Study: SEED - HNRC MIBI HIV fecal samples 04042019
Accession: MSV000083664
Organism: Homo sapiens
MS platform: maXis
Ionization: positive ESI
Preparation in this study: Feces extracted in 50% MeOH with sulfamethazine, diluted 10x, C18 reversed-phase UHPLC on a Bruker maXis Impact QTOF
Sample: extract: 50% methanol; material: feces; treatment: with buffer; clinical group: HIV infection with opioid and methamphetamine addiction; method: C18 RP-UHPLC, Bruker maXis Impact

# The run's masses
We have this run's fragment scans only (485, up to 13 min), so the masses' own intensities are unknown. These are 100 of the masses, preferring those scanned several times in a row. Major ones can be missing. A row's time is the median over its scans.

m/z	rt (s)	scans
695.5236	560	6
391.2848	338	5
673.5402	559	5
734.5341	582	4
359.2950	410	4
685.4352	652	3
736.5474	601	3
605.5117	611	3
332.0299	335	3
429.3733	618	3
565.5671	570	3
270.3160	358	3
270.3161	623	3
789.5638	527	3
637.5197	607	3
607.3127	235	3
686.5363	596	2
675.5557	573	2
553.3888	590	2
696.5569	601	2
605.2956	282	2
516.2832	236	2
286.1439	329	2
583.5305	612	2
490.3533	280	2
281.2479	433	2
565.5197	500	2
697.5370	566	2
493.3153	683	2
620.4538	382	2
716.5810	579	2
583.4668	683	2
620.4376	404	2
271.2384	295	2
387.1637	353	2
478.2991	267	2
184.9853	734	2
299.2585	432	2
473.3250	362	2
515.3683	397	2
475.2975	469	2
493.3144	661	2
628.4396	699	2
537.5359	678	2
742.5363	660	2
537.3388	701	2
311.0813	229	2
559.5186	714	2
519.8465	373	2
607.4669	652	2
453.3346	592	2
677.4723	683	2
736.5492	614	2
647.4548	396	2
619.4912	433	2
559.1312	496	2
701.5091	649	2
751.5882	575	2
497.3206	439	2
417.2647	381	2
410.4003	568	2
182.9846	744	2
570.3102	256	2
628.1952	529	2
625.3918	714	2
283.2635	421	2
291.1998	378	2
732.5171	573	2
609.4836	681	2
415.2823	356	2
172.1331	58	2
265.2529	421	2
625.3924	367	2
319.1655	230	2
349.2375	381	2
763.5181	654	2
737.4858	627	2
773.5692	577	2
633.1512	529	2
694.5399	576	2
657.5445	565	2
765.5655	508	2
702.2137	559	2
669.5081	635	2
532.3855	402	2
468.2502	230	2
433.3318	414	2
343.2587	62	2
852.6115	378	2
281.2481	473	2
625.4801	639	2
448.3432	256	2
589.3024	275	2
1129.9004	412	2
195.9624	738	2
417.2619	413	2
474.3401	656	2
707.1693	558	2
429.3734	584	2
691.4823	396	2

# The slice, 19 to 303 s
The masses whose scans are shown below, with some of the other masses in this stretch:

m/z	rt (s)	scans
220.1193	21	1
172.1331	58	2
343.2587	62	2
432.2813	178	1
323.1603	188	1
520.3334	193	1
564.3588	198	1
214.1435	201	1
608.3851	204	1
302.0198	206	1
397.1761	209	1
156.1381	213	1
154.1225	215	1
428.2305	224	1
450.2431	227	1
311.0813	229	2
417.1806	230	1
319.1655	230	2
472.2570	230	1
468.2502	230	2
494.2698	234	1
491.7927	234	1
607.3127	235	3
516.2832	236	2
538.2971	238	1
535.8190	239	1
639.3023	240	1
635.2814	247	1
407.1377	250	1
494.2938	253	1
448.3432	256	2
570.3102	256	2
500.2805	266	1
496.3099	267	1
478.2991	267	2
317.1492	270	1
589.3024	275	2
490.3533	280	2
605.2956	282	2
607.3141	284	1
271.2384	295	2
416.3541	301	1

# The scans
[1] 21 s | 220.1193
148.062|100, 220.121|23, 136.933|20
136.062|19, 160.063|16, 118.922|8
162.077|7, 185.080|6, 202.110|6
The ion is C10H14N5O+. (p = 0.93) Class: Imidazopyrimidines.

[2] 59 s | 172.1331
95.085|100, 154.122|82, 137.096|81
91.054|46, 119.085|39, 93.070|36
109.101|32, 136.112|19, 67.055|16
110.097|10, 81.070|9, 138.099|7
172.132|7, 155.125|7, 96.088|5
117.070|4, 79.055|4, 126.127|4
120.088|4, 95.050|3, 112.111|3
Fragments: 154.122 C9H16NO+, 137.096 C9H13O+, 95.085 C7H11+. C9H17NO2, seen as [M+H]+. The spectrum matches gabapentin, C1(CN)(CC(=O)O)CCCCC1 (MSI level 2). No standard was run, so an isomer is possible. (Organic acids and derivatives / Carboxylic acids and derivatives)

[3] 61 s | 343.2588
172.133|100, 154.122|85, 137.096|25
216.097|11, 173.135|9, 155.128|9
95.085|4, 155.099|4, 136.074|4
Comes out with scan 2, and the two masses fit one molecule, C9H17NO2, as [M+H]+ there and [2M+H]+ here. So this ion is probably C18H35N2O4+.

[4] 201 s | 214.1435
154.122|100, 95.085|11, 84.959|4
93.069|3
Peaks explained: 154.122 C9H16NO+, 95.085 C7H11+. Ion C11H20NO3+, likely [M+H]+ of C11H19NO3; structure open. (p = 0.78).
Candidates for C11H19NO3 [M+H]+, with the chance of each:
  44% 2-[1-(acetamidomethyl)cyclohexyl]acetic acid, CC(=O)NCC1(CC(=O)O)CCCCC1
  56% other

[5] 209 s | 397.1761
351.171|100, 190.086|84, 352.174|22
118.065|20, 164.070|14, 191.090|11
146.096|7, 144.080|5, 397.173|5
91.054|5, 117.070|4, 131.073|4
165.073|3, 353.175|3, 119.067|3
Putatively Benazeprilat (C22H24N2O5, [M+H]+): O=C(O)CN1C(=O)C(NC(CCc2ccccc2)C(=O)O)CCc2ccccc21 Regioisomers cannot be ruled out by MS2. Compound class: Carboxylic acids and derivatives.

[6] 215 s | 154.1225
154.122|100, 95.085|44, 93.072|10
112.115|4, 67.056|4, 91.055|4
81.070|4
Best ion formula, uncertain: C9H16NO+. This scan alone may not settle the call. (p = 0.90)

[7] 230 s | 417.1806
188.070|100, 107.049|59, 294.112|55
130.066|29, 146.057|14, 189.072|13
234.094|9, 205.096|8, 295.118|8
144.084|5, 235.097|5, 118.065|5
Ion C25H25N2O4+, likely [M+H]+ of C25H24N2O4; structure open. (p = 0.99)

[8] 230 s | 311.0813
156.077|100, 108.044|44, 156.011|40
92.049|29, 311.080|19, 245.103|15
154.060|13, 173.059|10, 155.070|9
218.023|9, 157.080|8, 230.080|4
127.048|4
Fragments: 156.077 C6H10N3O2+, 156.011 C6H6NO2S+, 108.044 C6H6NO+. [M+H]+ of C12H14N4O4S, probably Sulfadimethoxine, COc1cc(NS(=O)(=O)c2ccc(N)cc2)nc(OC)n1. (p = 0.79). Class: Benzene and substituted derivatives.
Candidates for C12H14N4O4S [M+H]+, with the chance of each:
  79% Sulfadimethoxine, COc1cc(NS(=O)(=O)c2ccc(N)cc2)nc(OC)n1
  9% sulphamoprine, COc1cc(OC)nc(NS(=O)(=O)c2ccc(N)cc2)n1
  5% Sulfadoxine, COc1ncnc(NS(=O)(=O)c2ccc(N)cc2)c1OC
  7% other

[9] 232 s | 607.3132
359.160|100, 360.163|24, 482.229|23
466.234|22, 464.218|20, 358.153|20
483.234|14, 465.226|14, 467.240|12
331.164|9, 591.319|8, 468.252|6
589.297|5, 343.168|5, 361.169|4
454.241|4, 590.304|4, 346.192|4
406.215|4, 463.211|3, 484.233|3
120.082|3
Assigned product ions: 482.229 C26H32N3O6+, 466.234 C26H32N3O5+, 464.218 C26H30N3O5+, 359.160 C19H23N2O5+. Best ion formula, uncertain: C33H43N4O7+. (p = 0.69) Class: Tetrapyrroles and derivatives.

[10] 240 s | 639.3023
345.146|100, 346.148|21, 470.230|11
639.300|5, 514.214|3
Ion C33H43N4O9+, likely [M+H]+ of C33H42N4O9; structure open. (p = 0.77) Class: Tetrapyrroles and derivatives.

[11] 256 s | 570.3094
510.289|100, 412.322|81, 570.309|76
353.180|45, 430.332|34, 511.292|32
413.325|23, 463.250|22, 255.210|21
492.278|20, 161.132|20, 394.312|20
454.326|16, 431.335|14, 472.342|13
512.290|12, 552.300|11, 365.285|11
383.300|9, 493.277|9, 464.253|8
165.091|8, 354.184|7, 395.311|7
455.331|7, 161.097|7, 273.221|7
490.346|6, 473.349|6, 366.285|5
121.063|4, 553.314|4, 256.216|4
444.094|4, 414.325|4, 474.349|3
Ion C29H48NO8S+, likely [M+H]+ of C29H47NO8S; structure open. (p = 0.90) Class: Steroids and steroid derivatives.

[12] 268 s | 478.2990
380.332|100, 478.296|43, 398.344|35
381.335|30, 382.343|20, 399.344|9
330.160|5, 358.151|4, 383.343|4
Best ion formula, uncertain: C27H44NO4S+. This scan alone may not settle the call. (p = 0.78)

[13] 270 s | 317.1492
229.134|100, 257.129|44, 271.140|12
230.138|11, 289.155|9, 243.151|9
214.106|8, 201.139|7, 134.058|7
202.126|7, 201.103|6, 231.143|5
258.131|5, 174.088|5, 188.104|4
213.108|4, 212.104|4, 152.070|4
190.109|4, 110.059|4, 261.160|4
Ion C17H21N2O4+, likely [M+H]+ of C17H20N2O4; structure open. (p = 0.96)

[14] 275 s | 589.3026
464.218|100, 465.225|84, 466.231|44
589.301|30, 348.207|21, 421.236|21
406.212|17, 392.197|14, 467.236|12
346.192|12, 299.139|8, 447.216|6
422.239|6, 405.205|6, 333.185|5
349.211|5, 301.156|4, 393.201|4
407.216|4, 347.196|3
Fragments: 464.218 C26H30N3O5+, 348.207 C22H26N3O+. Ion C33H41N4O6+, likely [M+H]+ of C33H40N4O6; structure open. (p = 0.87). Class: Tetrapyrroles and derivatives.
Candidates for C33H40N4O6 [M+H]+, with the chance of each:
  13% CC=C1C(=CC2=NC(=Cc3[nH]c(CC4NC(=O)C(CC)=C4C)c(C)c3CCC(=O)O)C(CCC(=O)O)=C2C)NC(=O)C1C (in silico)
  87% other

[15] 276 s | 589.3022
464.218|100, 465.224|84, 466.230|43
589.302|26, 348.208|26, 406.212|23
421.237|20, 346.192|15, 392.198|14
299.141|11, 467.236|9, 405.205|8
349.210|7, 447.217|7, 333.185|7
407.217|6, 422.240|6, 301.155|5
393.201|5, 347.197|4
Ion C33H41N4O6+, likely [M+H]+ of C33H40N4O6; structure open. (p = 0.87). Class: Tetrapyrroles and derivatives.
Candidates for C33H40N4O6 [M+H]+, with the chance of each:
  13% CC=C1C(=CC2=NC(=Cc3[nH]c(CC4NC(=O)C(CC)=C4C)c(C)c3CCC(=O)O)C(CCC(=O)O)=C2C)NC(=O)C1C (in silico)
  87% other

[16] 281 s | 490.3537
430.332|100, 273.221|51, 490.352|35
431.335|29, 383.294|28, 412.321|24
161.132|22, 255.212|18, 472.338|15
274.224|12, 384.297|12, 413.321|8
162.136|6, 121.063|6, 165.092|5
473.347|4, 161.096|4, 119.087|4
Ion C29H48NO5+, likely [M+H]+ of C29H47NO5; structure open. (p = 0.88). Class: Steroids and steroid derivatives. This scan alone may not settle the call.
Candidates for C29H47NO5 [M+H]+, with the chance of each:
  15% CC(=O)OC1CC(CO)CNC12OC1CC3C4CCC5CC(O)CCC5(C)C4CCC3(C)C1C2C (in silico)
  85% other

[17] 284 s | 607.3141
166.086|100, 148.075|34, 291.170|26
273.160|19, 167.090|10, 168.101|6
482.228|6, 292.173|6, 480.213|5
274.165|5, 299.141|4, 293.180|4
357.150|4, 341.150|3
Ion C33H43N4O7+, likely [M+H]+ of C33H42N4O7; structure open. (p = 0.71) Class: Tetrapyrroles and derivatives.

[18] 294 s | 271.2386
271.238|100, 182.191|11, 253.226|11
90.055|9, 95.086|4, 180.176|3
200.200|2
Best ion formula, uncertain: C15H31N2O2+. (p = 0.73)

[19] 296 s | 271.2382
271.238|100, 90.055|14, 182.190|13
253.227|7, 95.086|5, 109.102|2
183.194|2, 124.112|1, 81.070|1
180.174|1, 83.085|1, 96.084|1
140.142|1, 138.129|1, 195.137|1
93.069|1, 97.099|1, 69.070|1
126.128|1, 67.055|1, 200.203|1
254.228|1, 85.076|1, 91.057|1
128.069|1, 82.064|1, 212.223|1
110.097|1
Best ion formula, uncertain: C15H31N2O2+. (p = 0.69)

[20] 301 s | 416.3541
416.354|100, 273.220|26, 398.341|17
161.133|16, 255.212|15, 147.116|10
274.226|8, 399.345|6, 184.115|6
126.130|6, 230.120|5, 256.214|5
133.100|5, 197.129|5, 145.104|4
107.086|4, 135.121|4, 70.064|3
Likely Tomatidine, CC1CCC2(NC1)OC1CC3C4CCC5CC(O)CCC5(C)C4CCC3(C)C1C2C or a close isomer (C27H45NO2, [M+H]+). (p = 0.76). Class: Steroids and steroid derivatives. This scan alone may not settle the call.
Candidates for C27H45NO2 [M+H]+, with the chance of each:
  30% Tomatidine, CC1CCC2(NC1)OC1CC3C4CCC5CC(O)CCC5(C)C4CCC3(C)C1C2C
  3% C=C(CN)CCC1OC2CC3C4CCC5CC(O)CCC5(C)C4CCC3(C)C2C1C
  3% CC1=C(CCC(C)CN)OC2CC3C4CCC5CC(O)CCC5(C)C4CCC3(C)C12
  64% other

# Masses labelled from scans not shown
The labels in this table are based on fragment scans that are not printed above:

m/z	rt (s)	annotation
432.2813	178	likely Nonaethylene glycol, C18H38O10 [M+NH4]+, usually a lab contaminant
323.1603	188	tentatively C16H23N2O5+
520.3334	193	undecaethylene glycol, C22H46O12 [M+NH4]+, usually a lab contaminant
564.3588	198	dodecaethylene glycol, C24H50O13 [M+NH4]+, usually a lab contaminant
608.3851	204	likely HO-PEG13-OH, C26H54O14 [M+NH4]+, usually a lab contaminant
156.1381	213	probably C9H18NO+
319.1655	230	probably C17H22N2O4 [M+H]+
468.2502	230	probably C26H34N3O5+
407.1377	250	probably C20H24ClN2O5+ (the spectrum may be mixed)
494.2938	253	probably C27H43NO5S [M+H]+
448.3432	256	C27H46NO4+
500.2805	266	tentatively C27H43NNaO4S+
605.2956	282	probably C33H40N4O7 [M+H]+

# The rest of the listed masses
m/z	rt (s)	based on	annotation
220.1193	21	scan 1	C10H14N5O+
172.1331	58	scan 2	putatively gabapentin, C9H17NO2 [M+H]+
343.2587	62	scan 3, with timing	probably [2M+H]+ of the molecule that gives 172.1331 (putatively gabapentin)
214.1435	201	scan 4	probably C11H19NO3 [M+H]+
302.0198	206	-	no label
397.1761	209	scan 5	putatively Benazeprilat, C22H24N2O5 [M+H]+
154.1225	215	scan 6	tentatively C9H16NO+
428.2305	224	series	likely a PEG-type polymer or detergent, one of a series 44.026 Da apart in neutral mass
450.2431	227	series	likely a PEG-type polymer or detergent, one of a series 44.026 Da apart in neutral mass
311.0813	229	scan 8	likely Sulfadimethoxine, C12H14N4O4S [M+H]+, often an added standard
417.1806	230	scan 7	probably C25H24N2O4 [M+H]+
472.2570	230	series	likely a PEG-type polymer or detergent, one of a series 44.026 Da apart in neutral mass
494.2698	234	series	likely a PEG-type polymer or detergent, one of a series 44.026 Da apart in neutral mass
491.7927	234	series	likely a PEG-type polymer or detergent, one of a series 44.026 Da apart in neutral mass
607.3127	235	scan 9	tentatively C33H43N4O7+
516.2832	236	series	likely a PEG-type polymer or detergent, one of a series 44.026 Da apart in neutral mass
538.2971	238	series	likely a PEG-type polymer or detergent, one of a series 44.026 Da apart in neutral mass
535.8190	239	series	likely a PEG-type polymer or detergent, one of a series 44.026 Da apart in neutral mass
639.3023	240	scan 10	probably C33H42N4O9 [M+H]+
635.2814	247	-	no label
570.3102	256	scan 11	probably C29H47NO8S [M+H]+
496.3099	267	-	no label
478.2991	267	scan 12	tentatively C27H44NO4S+
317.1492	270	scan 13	probably C17H20N2O4 [M+H]+
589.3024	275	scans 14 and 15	probably C33H40N4O6 [M+H]+
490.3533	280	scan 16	probably C29H47NO5 [M+H]+
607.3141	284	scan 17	probably C33H42N4O7 [M+H]+
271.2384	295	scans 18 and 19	tentatively C15H31N2O2+
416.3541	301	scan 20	likely Tomatidine or an isomer, C27H45NO2 [M+H]+

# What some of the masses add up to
- At 58 s, 2 masses probably come from one molecule, putatively gabapentin (C9H17NO2): 172.1331 [M+H]+ and 343.2587 [2M+H]+.